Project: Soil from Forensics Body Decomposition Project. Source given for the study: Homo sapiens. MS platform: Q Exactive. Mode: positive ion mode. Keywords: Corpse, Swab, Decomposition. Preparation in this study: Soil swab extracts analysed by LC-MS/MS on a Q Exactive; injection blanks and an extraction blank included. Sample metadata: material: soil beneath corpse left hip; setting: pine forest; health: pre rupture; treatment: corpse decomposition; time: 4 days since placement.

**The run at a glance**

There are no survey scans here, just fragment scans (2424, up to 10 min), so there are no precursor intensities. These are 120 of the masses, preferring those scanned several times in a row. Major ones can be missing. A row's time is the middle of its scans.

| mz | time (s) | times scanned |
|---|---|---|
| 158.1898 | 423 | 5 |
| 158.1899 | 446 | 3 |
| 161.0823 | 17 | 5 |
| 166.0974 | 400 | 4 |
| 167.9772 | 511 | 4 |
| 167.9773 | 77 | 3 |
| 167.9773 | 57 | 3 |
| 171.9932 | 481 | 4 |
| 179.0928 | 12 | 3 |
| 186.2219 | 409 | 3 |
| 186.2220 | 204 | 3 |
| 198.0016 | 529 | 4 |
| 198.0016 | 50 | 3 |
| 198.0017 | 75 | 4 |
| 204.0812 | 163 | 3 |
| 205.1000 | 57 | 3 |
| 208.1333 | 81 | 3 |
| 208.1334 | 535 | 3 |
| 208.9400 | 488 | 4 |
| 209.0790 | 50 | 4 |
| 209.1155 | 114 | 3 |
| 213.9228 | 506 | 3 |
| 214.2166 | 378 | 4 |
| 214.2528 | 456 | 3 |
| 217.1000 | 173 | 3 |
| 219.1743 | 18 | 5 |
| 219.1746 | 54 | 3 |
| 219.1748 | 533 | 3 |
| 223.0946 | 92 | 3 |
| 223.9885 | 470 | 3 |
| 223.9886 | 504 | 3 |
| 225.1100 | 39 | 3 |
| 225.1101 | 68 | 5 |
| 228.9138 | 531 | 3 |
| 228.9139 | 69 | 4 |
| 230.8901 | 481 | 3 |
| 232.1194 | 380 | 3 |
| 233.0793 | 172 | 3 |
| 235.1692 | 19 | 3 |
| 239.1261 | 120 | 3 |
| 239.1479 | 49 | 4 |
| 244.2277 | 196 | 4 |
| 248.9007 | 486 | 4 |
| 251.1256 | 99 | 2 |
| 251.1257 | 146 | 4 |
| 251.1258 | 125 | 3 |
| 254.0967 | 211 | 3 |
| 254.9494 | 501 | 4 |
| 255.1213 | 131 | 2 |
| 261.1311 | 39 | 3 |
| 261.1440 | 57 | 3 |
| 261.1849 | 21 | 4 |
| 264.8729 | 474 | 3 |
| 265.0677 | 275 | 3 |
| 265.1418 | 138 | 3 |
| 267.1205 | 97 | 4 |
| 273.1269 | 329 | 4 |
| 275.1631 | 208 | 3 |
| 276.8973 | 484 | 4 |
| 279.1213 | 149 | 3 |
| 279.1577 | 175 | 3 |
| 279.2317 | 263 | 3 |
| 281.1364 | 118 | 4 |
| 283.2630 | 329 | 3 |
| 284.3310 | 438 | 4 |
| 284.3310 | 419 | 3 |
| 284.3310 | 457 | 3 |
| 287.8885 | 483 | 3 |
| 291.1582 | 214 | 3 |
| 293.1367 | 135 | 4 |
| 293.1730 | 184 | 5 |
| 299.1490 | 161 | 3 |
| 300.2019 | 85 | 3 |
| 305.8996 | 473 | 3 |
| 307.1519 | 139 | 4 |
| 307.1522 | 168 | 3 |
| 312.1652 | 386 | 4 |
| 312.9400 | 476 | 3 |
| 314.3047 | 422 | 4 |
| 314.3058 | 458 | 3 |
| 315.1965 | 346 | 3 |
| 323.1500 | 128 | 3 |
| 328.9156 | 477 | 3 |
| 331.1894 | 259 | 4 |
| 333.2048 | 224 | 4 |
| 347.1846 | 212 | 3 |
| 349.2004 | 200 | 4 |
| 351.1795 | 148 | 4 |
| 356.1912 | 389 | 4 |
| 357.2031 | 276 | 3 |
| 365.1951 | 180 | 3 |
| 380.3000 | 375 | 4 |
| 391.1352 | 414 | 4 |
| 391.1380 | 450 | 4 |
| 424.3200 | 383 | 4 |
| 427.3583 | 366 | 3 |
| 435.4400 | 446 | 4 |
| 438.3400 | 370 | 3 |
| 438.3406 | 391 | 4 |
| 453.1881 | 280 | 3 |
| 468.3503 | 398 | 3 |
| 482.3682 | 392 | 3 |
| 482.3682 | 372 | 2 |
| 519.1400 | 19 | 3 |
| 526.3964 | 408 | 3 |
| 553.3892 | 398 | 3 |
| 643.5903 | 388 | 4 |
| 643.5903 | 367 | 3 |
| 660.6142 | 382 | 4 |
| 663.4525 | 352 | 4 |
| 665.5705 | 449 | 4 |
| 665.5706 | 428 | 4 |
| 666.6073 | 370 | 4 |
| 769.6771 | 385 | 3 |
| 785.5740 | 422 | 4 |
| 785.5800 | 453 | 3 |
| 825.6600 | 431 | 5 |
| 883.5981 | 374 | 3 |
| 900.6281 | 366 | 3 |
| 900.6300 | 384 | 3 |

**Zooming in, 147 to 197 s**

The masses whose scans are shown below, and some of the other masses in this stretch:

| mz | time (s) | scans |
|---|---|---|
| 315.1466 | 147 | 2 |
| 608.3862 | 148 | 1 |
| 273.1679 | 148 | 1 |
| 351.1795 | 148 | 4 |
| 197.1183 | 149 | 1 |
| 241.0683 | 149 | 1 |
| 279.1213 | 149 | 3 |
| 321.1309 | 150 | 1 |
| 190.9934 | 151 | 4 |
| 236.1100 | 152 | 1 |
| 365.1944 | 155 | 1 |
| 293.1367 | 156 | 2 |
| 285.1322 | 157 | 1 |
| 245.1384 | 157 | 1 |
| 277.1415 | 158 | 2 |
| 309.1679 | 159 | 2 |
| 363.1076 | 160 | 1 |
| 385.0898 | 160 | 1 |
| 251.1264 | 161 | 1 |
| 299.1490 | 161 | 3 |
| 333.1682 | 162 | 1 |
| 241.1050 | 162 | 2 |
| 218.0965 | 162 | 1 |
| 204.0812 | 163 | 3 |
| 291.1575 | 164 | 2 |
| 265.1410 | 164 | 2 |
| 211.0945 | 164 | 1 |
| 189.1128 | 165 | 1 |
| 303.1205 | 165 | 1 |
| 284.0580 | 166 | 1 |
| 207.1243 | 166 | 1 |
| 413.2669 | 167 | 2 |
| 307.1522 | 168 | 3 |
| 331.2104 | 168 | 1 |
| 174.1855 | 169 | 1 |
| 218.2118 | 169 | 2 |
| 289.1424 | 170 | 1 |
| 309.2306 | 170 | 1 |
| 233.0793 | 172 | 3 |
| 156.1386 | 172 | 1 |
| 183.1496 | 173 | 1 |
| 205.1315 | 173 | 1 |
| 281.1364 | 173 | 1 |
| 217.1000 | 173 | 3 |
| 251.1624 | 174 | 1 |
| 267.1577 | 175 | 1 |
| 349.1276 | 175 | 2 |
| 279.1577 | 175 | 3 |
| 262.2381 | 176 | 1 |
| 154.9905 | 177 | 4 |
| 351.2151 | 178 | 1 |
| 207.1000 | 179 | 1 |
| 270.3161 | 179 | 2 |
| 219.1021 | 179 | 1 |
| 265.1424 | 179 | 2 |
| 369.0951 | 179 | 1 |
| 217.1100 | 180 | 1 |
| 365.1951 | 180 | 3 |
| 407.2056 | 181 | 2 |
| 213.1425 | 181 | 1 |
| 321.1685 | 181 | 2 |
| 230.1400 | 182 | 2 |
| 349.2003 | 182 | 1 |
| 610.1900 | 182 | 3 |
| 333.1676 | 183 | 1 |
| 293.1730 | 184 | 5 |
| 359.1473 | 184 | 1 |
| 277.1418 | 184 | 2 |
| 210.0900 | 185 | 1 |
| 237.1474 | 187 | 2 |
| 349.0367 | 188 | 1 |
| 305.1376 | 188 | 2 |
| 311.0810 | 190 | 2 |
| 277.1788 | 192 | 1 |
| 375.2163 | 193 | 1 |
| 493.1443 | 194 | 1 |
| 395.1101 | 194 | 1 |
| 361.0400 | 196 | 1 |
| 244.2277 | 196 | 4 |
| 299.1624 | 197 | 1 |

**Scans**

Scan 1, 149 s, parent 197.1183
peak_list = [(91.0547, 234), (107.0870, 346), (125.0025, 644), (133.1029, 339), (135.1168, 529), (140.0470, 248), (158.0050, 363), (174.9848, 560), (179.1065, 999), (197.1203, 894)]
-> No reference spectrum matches. No formula scored well. Losses from the precursor: CH2O2 + H2O to 133.1029. Fragments with one fitting formula: 135.1168 C10H15+, 91.0547 C7H7+. Commonly read as 91.0547 (benzyl or tropylium), though other structures fit.

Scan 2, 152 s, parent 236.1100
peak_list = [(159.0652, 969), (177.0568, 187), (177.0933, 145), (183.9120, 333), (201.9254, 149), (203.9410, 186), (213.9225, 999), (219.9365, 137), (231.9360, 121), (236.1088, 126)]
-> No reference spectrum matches. No formula scored well.

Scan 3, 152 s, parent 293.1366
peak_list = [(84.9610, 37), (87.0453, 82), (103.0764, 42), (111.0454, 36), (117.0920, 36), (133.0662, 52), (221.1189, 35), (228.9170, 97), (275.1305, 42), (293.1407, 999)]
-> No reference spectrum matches. No formula scored well. Fragments with one fitting formula: 117.0920 C6H13O2+, 111.0454 C6H7O2+, 103.0764 C5H11O2+, 87.0453 C4H7O2+.

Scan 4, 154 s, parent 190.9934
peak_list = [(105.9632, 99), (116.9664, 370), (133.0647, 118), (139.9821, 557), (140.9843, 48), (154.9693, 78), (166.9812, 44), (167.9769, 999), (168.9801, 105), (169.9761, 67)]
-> Reads as inorganic or metal-containing ion.

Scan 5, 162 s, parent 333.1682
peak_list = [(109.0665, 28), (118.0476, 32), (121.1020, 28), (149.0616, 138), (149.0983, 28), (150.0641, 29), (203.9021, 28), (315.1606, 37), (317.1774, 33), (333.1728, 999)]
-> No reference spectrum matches. No formula scored well. Fragments with one fitting formula: 121.1020 C9H13+.

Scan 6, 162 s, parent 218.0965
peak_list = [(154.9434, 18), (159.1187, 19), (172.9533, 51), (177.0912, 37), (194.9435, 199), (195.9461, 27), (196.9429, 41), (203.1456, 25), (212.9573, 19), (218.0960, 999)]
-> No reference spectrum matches. No formula scored well.

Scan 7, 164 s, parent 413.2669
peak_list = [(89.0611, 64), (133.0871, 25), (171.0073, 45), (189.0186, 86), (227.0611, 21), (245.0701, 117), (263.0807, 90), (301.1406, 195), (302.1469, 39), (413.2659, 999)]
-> [M+Na]+ of C24H38O4; a weak lead is Dioctyl Phthalate, CCCCCCCCOC(=O)c1ccccc1C(=O)OCCCCCCCC or something close to it.

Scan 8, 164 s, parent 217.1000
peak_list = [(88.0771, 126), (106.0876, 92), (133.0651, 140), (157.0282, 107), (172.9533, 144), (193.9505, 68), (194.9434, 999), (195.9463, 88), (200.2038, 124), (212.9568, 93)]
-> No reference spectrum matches. No formula scored well. Fragments with one fitting formula: 106.0876 C4H12NO2+, 88.0771 C4H10NO+.

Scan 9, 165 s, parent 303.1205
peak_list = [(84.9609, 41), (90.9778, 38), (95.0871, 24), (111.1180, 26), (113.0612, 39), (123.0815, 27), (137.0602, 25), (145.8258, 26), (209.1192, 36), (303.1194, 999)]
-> Ion formula probably C15H20NaO5+. This scan alone may not settle the call.

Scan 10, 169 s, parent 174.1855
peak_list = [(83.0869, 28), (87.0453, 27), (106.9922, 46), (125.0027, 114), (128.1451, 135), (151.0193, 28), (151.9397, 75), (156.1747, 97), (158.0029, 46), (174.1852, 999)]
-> Fragments: 156.1747 C10H22N+, 83.0869 C6H11+. C10H24NO+; most likely C10H23NO as [M+H]+. No structure assigned.

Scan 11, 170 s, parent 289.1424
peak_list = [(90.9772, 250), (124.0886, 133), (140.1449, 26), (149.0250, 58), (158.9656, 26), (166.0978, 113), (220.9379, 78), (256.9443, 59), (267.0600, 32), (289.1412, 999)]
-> Ion formula probably C15H22NaO4+. This scan alone may not settle the call.

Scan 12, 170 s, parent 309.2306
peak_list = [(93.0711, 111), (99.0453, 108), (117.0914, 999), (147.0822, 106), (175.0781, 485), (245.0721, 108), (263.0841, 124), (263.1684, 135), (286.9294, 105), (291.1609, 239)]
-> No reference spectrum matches. No formula scored well. Fragments with one fitting formula: 99.0453 C5H7O2+, 93.0711 C7H9+.

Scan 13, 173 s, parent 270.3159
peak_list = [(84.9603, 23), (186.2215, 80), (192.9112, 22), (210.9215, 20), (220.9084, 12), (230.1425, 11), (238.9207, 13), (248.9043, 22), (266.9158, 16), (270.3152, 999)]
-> Ion formula probably C18H40N+. This scan alone may not settle the call.

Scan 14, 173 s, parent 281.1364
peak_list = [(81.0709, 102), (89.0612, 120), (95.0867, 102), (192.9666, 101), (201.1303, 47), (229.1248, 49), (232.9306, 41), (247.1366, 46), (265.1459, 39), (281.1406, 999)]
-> Ion formula probably C15H21O5+. This scan alone may not settle the call.

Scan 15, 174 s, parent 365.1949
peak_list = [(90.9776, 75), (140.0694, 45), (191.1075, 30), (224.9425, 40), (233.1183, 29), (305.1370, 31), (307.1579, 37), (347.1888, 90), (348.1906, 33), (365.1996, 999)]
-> Ion formula probably C20H29O6+. This scan alone may not settle the call.

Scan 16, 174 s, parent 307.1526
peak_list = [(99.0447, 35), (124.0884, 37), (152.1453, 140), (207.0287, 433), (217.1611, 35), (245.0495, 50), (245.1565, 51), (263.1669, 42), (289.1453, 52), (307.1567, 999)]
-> Ion formula probably C17H23O5+. This spectrum alone may not be enough to confirm it.
Candidates for C17H22O5 [M+H]+, with the chance of each:
12% Tenulin, CC1CC2OC(=O)C3(C)C2C(OC3(C)O)C2(C)C(=O)C=CC12
88% other

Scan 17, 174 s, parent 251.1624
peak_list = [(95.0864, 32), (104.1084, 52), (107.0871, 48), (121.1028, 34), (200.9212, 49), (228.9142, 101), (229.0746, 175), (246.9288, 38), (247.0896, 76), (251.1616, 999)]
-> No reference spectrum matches. No formula scored well. Fragments with one fitting formula: 104.1084 C5H14NO+, 95.0864 C7H11+. Commonly read as 104.1084 (choline), though other structures fit.

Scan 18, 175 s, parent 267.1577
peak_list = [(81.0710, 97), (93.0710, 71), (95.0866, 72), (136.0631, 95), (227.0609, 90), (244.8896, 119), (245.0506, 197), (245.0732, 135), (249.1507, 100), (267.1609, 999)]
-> Ion formula probably C15H23O4+. This scan alone may not settle the call.

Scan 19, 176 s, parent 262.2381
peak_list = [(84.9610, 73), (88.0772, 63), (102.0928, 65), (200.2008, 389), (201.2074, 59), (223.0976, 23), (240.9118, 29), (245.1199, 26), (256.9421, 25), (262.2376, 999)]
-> Ion formula probably C14H32NO3+.

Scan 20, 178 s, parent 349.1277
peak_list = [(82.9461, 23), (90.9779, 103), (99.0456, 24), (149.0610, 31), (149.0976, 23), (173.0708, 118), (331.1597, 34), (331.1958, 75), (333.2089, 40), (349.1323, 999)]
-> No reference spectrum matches. No formula scored well. Fragments with one fitting formula: 149.0976 C10H13O+.

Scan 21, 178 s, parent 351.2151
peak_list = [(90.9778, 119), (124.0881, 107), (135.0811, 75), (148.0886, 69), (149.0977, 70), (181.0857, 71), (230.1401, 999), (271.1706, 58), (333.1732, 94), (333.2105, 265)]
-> Composition C20H31O5+; not identified further. This scan alone may not settle the call.

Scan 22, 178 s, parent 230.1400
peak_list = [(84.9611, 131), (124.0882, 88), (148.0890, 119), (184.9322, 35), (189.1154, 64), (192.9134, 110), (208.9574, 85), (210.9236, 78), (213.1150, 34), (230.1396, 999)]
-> Ion formula probably C12H16N5+. Another ion of the same compound would help confirm this.

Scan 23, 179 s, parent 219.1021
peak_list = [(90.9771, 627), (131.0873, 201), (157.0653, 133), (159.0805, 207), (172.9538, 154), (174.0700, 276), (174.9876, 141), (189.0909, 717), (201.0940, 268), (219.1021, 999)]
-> Composition C13H15O3+; not identified further. This scan alone may not settle the call.

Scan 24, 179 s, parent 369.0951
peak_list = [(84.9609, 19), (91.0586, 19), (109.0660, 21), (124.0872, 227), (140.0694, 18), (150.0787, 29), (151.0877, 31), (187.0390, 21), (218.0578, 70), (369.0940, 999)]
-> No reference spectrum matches. No formula scored well. Fragments with one fitting formula: 109.0660 C7H9O+.

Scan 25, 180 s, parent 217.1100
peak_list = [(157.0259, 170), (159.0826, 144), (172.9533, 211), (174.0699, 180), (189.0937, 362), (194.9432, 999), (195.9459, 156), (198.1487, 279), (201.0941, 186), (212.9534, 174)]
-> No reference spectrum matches. No formula scored well.

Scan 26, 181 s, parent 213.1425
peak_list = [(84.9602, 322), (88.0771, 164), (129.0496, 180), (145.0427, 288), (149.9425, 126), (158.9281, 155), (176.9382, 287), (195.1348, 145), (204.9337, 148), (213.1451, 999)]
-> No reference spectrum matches. No formula scored well.

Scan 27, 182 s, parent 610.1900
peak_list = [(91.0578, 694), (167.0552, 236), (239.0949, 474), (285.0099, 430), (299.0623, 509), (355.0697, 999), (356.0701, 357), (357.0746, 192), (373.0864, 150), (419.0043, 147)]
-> Reads as siloxane background ion.

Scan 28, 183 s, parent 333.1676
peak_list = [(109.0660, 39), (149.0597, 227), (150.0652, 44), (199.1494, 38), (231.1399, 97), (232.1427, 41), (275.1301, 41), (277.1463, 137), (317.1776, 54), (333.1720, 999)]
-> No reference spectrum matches. No formula scored well. Fragments with one fitting formula: 109.0660 C7H9O+.

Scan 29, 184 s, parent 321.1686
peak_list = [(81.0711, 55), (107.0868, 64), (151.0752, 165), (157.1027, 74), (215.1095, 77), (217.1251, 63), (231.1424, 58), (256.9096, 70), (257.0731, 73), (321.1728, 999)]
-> Ion formula probably C18H25O5+. This scan alone may not settle the call.

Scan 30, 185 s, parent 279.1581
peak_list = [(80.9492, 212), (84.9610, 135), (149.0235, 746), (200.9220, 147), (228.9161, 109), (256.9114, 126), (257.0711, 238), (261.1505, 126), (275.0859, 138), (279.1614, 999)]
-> Ion formula probably C16H23O4+.

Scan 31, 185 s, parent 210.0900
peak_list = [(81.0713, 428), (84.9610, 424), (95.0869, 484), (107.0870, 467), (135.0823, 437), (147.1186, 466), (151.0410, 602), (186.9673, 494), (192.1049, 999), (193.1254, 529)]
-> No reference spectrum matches. No formula scored well. Fragments with one fitting formula: 95.0869 C7H11+, 81.0713 C6H9+.

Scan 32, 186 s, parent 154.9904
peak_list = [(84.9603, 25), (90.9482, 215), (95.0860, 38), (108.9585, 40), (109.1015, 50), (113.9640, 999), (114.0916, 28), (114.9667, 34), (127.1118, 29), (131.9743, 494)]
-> Likely iron adduct ion: FeC4H7N2O+.

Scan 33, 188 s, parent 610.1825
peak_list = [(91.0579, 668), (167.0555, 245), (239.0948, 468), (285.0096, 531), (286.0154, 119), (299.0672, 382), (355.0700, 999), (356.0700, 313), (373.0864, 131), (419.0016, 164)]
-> Reads as siloxane background ion.

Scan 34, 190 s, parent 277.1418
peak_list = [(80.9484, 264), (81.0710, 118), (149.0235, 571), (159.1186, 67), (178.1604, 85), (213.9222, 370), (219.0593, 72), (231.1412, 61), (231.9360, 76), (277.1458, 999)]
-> Ion formula probably C16H21O4+. This spectrum alone may not be enough to confirm it.

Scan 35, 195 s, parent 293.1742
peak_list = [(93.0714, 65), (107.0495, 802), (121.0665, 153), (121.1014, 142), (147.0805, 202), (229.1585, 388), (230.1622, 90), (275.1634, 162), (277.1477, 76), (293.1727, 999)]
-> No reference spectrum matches. Ranked ion formulas (unconfirmed): C17H25O4+, score 0.94. If right, neutral C17H24O4, [M+H]+. Losses from the precursor: H2O to 275.1634, CH2O2 + H2O to 229.1585. Fragments with one fitting formula: 121.1014 C9H13+.

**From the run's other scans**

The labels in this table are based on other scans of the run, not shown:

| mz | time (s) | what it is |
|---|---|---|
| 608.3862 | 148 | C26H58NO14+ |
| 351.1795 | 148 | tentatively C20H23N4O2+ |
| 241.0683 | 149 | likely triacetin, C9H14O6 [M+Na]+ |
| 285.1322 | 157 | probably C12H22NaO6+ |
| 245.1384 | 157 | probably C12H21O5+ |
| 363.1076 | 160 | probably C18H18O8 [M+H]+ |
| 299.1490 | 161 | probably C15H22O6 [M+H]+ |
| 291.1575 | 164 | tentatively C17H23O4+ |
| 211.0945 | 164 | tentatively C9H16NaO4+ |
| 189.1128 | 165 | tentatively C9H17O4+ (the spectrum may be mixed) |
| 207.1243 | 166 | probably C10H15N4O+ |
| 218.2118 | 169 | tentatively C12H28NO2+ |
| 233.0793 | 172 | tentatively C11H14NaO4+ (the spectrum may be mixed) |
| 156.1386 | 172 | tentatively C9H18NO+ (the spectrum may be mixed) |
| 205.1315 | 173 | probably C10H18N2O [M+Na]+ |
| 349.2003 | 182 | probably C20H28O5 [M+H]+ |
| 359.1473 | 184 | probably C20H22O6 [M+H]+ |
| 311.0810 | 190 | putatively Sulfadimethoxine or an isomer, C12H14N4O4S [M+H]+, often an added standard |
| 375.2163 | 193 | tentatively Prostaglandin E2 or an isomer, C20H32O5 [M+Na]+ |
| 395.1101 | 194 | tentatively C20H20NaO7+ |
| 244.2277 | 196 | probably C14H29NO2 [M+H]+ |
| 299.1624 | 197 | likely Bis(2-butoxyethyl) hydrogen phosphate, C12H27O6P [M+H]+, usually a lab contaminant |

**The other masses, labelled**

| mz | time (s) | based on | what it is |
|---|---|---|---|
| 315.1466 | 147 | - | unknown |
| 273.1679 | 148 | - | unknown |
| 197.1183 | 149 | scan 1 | unknown |
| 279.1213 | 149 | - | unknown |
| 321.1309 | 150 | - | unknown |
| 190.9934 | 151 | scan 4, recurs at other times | probably an inorganic or metal-containing ion (perhaps background, or a peak's tail) |
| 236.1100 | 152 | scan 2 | unknown |
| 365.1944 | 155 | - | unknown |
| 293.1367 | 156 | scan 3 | unknown |
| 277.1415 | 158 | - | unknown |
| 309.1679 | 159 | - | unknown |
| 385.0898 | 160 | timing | probably [M+Na]+ of the molecule that gives 363.1076 (C18H18O8) |
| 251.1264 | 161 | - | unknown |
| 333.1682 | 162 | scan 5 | unknown |
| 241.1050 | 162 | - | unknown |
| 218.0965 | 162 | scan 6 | unknown |
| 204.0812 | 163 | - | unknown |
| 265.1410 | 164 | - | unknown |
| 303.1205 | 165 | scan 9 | tentatively C15H20NaO5+ |
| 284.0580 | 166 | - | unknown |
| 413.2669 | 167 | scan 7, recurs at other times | tentatively Dioctyl Phthalate or an isomer, C24H38O4 [M+Na]+, usually a lab contaminant (perhaps background, or a peak's tail) |
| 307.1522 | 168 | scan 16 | tentatively C17H23O5+ |
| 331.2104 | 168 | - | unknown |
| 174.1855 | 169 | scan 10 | probably C10H23NO [M+H]+ |
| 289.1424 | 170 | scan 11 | tentatively C15H22NaO4+ |
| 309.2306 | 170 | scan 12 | unknown |
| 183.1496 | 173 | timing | probably [M+H]+ of the molecule that gives 205.1315 (C10H18N2O) |
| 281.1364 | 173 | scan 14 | tentatively C15H21O5+ |
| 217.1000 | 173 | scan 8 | unknown |
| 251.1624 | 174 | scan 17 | unknown |
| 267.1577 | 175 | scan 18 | tentatively C15H23O4+ |
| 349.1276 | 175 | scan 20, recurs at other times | unknown (perhaps background, or a peak's tail) |
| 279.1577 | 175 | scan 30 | tentatively C16H23O4+ |
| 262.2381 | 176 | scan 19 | tentatively C14H32NO3+ |
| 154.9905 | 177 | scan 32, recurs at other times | probably an iron adduct ion (perhaps background, or a peak's tail) |
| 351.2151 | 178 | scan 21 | probably C20H31O5+ |
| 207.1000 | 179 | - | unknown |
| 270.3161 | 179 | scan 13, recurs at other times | tentatively C18H40N+ (perhaps background, or a peak's tail) |
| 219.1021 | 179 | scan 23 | probably C13H15O3+ |
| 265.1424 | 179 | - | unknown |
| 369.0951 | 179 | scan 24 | unknown |
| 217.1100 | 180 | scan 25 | unknown |
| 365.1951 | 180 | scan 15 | tentatively C20H29O6+ |
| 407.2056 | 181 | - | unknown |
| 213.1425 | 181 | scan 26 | unknown |
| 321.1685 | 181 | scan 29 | tentatively C18H25O5+ |
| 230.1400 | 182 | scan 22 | tentatively C12H16N5+ |
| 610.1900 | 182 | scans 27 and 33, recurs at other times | probably a siloxane background ion (perhaps background, or a peak's tail) |
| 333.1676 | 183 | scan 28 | unknown |
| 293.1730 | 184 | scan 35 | unknown |
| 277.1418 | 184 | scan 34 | tentatively C16H21O4+ |
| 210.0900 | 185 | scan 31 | unknown |
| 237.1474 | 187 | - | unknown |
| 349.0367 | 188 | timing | probably [M+K]+ of the molecule that gives 311.0810 (putatively Sulfadimethoxine or an isomer), often an added standard |
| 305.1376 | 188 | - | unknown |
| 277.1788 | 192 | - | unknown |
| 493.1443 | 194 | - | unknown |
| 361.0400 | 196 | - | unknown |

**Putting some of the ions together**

- At 160 s, 2 masses probably come from one molecule, C18H18O8: 363.1076 [M+H]+ and 385.0898 [M+Na]+.
- At 173 s, 2 masses probably come from one molecule, C10H18N2O: 205.1315 [M+Na]+ and 183.1496 [M+H]+.
- At 190 s, 2 masses probably come from one molecule, putatively Sulfadimethoxine or an isomer (C12H14N4O4S), often an added standard: 311.0810 [M+H]+ and 349.0367 [M+K]+.